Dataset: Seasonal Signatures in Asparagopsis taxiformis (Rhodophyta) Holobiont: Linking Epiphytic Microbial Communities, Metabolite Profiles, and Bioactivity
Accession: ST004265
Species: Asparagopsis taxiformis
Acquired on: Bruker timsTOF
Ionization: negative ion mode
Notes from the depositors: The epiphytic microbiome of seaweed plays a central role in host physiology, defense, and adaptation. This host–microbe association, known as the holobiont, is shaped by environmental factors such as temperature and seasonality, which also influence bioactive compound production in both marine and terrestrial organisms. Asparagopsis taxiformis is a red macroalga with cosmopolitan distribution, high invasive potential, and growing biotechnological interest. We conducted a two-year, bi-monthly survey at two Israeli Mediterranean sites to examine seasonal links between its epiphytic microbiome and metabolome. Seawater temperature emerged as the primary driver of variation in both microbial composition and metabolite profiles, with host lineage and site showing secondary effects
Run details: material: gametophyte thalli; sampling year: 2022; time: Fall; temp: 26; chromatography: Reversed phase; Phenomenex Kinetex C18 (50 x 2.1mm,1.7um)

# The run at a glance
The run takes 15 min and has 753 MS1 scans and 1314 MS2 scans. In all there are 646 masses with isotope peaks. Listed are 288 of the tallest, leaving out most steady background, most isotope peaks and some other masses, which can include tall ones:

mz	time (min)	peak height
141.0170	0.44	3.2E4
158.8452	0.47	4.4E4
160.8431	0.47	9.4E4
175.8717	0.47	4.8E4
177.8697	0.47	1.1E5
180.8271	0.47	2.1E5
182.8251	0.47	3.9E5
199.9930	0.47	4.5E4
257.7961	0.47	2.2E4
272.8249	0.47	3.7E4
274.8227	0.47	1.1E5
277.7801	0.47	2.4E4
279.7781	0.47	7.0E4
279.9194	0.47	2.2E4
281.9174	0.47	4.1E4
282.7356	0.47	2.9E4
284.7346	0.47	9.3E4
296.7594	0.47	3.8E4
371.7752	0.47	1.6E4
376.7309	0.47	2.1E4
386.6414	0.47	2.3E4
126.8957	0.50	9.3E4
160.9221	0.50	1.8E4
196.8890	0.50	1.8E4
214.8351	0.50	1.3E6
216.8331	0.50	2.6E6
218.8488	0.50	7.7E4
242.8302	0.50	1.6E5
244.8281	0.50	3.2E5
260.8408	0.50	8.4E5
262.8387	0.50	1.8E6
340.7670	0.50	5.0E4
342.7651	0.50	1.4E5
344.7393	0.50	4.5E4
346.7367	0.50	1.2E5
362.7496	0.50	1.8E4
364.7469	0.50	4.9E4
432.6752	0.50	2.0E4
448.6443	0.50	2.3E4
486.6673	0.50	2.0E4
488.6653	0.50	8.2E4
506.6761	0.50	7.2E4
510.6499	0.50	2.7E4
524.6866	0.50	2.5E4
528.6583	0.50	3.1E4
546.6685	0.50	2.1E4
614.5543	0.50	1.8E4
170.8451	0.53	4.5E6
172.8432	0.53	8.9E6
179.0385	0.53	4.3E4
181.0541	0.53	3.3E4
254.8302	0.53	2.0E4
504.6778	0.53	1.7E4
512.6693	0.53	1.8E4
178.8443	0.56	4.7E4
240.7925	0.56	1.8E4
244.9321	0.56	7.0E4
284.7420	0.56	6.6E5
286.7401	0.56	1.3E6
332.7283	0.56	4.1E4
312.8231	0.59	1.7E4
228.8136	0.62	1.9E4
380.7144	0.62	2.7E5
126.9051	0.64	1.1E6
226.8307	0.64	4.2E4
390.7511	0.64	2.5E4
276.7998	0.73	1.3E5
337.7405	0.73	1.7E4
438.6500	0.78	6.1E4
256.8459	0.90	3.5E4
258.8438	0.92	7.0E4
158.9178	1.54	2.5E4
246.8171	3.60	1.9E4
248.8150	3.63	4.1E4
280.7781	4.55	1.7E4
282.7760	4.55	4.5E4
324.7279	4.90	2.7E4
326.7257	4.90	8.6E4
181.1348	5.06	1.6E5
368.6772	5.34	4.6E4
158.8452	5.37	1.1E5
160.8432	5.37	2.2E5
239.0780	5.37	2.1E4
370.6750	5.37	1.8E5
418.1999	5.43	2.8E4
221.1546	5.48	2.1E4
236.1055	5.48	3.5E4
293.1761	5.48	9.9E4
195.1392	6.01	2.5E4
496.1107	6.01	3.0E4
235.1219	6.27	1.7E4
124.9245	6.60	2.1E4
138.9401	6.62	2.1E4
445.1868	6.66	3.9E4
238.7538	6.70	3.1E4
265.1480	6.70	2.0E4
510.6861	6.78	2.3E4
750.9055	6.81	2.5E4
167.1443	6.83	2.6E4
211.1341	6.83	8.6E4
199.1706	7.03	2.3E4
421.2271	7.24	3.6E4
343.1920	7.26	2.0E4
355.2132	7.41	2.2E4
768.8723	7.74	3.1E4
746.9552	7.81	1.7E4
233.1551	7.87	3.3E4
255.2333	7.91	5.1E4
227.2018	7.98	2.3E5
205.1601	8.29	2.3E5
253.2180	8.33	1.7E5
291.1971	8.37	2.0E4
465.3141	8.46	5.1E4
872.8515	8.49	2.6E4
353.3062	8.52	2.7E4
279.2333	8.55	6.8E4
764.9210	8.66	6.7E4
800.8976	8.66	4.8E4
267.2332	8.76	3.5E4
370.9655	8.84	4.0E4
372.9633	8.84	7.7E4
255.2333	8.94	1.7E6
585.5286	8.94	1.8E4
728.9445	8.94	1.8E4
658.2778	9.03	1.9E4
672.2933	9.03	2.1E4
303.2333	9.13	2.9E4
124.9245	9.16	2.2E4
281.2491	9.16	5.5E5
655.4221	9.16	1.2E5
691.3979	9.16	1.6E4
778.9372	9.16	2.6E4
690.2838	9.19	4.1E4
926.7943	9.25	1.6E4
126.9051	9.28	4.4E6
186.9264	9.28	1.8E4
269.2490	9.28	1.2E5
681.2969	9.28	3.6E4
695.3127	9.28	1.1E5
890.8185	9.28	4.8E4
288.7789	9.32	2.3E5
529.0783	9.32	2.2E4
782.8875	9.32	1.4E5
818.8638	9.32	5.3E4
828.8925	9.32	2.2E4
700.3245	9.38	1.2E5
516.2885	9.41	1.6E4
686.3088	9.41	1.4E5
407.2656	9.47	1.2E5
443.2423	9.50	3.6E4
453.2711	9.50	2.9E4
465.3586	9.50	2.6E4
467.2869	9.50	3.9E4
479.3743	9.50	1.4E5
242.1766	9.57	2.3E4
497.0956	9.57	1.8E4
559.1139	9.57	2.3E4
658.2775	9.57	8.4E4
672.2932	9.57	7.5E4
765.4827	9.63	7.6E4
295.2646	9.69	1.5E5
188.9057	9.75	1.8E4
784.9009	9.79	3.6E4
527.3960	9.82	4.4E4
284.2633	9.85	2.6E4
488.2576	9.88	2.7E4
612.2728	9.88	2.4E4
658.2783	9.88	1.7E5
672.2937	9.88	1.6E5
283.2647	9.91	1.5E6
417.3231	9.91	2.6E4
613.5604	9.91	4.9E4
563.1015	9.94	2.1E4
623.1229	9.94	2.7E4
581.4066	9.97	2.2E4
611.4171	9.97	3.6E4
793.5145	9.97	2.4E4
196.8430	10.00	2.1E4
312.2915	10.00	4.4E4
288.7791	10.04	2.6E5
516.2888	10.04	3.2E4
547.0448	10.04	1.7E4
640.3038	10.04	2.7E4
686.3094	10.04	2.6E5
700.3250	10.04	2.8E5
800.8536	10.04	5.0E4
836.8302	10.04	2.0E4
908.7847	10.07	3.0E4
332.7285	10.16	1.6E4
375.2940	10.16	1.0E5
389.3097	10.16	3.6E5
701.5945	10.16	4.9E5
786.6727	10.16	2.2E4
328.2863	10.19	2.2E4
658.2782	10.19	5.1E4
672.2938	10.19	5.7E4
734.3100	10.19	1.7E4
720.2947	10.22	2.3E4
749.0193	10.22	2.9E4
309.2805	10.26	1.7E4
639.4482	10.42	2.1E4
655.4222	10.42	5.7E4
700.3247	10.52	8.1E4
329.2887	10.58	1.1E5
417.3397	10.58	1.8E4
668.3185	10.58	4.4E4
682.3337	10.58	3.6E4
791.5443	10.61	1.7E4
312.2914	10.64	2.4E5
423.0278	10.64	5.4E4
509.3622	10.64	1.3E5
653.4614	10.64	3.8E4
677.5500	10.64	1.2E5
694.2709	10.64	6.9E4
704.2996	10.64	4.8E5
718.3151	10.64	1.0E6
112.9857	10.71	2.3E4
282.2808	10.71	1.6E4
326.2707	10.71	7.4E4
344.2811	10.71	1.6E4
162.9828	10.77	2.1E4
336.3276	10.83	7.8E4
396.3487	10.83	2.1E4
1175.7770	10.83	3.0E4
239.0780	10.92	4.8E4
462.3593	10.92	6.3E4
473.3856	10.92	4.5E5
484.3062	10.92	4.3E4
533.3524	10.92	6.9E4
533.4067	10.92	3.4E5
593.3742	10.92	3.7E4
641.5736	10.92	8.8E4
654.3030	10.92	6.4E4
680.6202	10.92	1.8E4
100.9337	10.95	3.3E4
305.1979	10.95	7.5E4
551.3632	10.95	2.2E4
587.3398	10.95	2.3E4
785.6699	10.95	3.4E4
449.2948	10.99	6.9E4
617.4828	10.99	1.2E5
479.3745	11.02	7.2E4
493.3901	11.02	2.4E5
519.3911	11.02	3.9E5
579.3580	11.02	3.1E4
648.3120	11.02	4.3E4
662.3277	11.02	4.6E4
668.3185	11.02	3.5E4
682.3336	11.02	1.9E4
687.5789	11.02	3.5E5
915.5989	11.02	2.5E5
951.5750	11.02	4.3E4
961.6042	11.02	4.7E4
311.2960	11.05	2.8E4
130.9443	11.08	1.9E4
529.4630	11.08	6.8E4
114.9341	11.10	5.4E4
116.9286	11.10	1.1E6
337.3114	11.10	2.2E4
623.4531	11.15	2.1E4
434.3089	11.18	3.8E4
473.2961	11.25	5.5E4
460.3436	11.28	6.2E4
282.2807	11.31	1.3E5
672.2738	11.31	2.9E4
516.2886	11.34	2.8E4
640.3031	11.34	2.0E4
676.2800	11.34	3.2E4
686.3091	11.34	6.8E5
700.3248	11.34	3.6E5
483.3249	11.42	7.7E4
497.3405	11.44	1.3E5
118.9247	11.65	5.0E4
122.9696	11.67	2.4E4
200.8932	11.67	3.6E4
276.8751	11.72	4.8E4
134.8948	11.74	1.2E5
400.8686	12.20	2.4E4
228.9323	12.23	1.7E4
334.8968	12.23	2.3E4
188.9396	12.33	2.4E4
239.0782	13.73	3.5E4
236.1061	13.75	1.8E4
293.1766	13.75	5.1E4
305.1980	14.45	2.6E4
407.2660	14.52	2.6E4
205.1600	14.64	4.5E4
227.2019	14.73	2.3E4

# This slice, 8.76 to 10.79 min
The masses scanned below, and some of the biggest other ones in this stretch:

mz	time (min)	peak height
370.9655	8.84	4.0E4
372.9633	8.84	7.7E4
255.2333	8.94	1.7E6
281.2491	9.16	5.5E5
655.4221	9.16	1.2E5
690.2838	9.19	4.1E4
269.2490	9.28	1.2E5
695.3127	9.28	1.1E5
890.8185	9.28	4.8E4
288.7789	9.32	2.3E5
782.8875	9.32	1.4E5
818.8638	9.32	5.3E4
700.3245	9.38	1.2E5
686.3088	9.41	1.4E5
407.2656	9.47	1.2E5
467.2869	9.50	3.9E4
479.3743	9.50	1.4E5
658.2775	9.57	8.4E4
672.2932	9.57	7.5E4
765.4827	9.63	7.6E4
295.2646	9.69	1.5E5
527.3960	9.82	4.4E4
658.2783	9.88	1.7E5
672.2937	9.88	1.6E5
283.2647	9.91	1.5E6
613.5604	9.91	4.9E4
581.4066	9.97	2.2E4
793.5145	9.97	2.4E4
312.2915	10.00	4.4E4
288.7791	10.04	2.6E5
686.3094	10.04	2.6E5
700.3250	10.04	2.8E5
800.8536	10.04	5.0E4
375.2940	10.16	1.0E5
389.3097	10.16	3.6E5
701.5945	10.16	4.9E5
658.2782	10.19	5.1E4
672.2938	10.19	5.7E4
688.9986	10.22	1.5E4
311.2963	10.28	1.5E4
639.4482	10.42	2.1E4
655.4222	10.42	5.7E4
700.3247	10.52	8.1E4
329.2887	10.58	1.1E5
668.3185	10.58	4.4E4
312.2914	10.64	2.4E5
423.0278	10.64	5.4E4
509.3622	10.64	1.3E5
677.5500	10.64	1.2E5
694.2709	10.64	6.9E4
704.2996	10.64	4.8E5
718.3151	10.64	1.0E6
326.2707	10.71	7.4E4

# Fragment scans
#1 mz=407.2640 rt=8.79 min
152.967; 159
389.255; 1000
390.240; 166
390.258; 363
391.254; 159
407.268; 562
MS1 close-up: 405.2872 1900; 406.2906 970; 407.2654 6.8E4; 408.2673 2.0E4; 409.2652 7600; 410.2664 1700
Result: Ion formula probably C20H39O8-. A better scan would help confirm this. Confidence 0.82.
Peaks: 389.255 C20H37O7-; 407.268 C20H39O8- (precursor)

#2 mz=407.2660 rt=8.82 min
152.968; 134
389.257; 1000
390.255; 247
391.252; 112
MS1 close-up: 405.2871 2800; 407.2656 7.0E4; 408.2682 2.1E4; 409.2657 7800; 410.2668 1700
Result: Ion formula probably C20H39O8-. A better scan would help confirm this.

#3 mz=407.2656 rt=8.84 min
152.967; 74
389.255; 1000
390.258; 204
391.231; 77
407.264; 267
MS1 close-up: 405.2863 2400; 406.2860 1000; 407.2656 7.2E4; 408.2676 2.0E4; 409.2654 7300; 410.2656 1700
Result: Ion formula probably C20H39O8-. A better scan would help confirm this. Confidence 0.79.
Peaks: 389.255 C20H37O7-; 407.264 C20H39O8- (precursor)

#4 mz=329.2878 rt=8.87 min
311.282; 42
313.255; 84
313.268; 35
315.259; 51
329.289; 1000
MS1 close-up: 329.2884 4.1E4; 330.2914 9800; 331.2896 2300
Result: Ion formula probably C20H41OS-. A better scan would help confirm this.

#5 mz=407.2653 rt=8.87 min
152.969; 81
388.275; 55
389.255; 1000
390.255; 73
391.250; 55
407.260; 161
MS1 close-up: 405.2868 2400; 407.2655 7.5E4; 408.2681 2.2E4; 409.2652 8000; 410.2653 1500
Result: Ion formula probably C20H39O8-. A better scan would help confirm this. Confidence 0.79.
Peaks: 389.255 C20H37O7-

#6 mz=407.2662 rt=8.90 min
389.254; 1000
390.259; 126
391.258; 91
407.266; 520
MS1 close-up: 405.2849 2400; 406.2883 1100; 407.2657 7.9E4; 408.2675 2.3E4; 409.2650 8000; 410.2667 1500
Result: Ion formula probably C20H39O8-. A better scan would help confirm this. Confidence 0.79.
Peaks: 389.254 C20H37O7-; 407.266 C20H39O8- (precursor)

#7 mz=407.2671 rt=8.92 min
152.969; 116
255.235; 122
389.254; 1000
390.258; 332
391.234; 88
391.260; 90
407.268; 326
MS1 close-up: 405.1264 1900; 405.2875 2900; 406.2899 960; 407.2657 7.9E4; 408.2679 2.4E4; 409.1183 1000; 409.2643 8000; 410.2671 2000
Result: Ion formula probably C20H39O8-. A better scan would help confirm this. Confidence 0.78.
Peaks: 389.254 C20H37O7-; 391.234 C19H35O8-; 407.268 C20H39O8- (precursor)

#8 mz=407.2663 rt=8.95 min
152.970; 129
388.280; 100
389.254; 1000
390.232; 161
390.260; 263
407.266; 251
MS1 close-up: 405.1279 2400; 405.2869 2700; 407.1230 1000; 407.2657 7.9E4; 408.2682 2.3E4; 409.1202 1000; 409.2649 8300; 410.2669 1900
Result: Ion formula probably C20H39O8-. A better scan would help confirm this. Confidence 0.79.
Peaks: 389.254 C20H37O7-; 407.266 C20H39O8- (precursor)

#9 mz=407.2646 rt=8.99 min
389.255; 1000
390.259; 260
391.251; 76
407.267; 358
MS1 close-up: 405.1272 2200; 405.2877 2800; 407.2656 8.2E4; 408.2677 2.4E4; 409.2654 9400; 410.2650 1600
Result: Ion formula probably C20H39O8-. A better scan would help confirm this. Confidence 0.79.
Peaks: 389.255 C20H37O7-; 407.267 C20H39O8- (precursor)

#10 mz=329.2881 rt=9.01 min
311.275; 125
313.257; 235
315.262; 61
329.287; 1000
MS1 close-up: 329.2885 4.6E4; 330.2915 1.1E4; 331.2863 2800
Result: Ion formula probably C20H41OS-. A better scan would help confirm this. Confidence 0.79.
Peaks: 313.257 C19H37OS-; 329.287 C20H41OS- (precursor)

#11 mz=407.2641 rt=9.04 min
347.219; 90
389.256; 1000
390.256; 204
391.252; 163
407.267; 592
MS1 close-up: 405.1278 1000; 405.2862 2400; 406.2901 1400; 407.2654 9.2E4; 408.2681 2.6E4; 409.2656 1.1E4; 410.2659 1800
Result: The ion is C20H39O8-. A better scan would help confirm this. Confidence 0.91.
Peaks: 389.256 C20H37O7-; 407.267 C20H39O8- (precursor)

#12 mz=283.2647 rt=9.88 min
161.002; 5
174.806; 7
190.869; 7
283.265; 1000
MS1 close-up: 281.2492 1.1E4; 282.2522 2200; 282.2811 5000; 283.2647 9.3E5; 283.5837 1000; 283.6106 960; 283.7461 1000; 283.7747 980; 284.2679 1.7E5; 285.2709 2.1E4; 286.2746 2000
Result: The ion is C18H35O2-.

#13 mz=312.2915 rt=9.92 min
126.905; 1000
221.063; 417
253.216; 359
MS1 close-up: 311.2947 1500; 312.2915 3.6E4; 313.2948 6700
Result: Ion formula probably C19H38NO2-. Some main peaks are unassigned, so the spectrum may be mixed.

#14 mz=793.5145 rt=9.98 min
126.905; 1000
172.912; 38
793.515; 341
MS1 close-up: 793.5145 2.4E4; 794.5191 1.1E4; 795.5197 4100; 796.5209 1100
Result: Ion formula probably C41H77O12S-. Some main peaks are unassigned, so the spectrum may be mixed.

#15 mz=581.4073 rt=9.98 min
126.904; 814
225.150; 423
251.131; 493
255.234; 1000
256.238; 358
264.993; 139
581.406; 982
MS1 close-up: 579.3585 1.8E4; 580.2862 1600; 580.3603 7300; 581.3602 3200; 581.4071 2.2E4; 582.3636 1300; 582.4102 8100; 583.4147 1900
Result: Ion formula probably C33H57O8-. A better scan would help confirm this.

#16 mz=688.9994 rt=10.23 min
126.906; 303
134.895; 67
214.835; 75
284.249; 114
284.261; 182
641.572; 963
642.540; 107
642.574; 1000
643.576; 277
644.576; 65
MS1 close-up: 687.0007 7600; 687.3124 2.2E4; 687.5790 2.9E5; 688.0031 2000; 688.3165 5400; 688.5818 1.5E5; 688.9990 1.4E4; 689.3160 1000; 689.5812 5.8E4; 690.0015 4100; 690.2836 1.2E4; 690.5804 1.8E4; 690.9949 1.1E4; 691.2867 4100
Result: Likely inorganic or metal-containing ion. Confidence 0.80. The spectrum may be mixed.

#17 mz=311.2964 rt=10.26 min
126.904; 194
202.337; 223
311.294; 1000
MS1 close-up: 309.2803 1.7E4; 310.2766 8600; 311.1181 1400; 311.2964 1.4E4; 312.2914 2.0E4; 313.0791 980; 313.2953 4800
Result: The ion is C20H39O2-. A better scan would help confirm this.

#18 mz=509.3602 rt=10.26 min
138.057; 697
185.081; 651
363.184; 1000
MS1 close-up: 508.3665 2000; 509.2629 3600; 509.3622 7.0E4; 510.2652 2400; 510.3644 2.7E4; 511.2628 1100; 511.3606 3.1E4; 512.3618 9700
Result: Ion formula probably C27H54ClO6-. This ion alone may not settle the call. Some main peaks are unassigned, so the spectrum may be mixed.

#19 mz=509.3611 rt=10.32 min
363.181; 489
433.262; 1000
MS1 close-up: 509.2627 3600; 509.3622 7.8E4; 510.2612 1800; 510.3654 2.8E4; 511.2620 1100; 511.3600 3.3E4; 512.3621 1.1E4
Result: Ion formula probably C27H54ClO6-. This ion alone may not settle the call. Some main peaks are unassigned, so the spectrum may be mixed.

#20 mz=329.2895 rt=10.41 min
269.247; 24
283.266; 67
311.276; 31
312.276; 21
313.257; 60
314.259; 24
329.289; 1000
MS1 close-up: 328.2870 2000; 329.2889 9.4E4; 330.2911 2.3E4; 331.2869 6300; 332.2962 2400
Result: Ion formula probably C20H41OS-. A better scan would help confirm this.

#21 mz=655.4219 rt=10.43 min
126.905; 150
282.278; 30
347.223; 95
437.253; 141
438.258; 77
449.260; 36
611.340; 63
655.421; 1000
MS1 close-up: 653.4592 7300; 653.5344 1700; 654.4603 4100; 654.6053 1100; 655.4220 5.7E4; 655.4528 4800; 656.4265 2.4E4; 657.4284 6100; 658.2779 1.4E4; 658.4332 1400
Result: Ion formula probably C39H59O8-. A better scan would help confirm this.

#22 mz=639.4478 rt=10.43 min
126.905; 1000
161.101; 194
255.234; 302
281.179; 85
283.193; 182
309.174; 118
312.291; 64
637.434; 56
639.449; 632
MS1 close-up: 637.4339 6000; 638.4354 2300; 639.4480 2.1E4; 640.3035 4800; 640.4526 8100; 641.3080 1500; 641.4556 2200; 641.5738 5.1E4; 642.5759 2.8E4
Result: Ion formula probably C36H63O9-. This ion alone may not settle the call.

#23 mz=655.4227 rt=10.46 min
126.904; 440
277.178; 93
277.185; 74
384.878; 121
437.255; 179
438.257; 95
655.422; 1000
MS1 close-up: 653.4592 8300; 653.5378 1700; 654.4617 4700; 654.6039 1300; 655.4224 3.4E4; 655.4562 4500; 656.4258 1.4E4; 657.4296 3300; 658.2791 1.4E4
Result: Ion formula probably C39H59O8-. A better scan would help confirm this.

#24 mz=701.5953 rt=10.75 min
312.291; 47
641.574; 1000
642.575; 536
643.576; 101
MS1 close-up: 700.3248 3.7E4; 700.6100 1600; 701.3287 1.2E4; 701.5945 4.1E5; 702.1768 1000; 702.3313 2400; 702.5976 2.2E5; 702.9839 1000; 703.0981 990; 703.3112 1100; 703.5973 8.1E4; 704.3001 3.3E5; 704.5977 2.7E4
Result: Ion formula probably C41H81O8-. This ion alone may not settle the call. Confidence 0.54.
Peaks: 641.574 C39H77O6-

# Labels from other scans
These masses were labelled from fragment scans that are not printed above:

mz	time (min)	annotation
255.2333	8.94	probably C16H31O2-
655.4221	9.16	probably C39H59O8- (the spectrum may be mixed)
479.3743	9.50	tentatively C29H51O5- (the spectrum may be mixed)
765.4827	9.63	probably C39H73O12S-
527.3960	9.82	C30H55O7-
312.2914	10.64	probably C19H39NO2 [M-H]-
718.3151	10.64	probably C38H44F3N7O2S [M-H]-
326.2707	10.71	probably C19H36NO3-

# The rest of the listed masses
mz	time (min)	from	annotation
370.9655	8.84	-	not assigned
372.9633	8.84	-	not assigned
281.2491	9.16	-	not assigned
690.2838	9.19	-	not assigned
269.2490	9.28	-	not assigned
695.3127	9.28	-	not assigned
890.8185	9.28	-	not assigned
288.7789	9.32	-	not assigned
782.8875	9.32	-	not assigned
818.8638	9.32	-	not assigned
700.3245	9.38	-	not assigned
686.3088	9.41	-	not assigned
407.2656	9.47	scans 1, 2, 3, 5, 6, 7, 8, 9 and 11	tentatively C20H39O8-
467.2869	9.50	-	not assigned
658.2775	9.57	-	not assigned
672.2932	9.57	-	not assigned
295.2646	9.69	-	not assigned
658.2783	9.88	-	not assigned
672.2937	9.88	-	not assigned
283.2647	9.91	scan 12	probably C18H35O2-
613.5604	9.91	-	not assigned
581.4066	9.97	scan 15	tentatively C33H57O8-
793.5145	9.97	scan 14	tentatively C41H77O12S- (the spectrum may be mixed)
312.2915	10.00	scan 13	tentatively C19H38NO2- (the spectrum may be mixed)
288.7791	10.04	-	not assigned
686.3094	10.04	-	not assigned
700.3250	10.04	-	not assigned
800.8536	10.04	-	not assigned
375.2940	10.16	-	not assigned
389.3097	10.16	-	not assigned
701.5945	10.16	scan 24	tentatively C41H81O8-
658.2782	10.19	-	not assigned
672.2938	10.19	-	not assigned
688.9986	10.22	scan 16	probably an inorganic or metal-containing ion
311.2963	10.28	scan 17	probably C20H39O2-
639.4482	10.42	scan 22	tentatively C36H63O9-
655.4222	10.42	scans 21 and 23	tentatively C39H59O8-
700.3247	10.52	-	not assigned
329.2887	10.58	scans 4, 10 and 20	tentatively C20H41OS-
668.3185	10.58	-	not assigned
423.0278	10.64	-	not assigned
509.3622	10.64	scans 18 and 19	tentatively C27H54ClO6- (the spectrum may be mixed)
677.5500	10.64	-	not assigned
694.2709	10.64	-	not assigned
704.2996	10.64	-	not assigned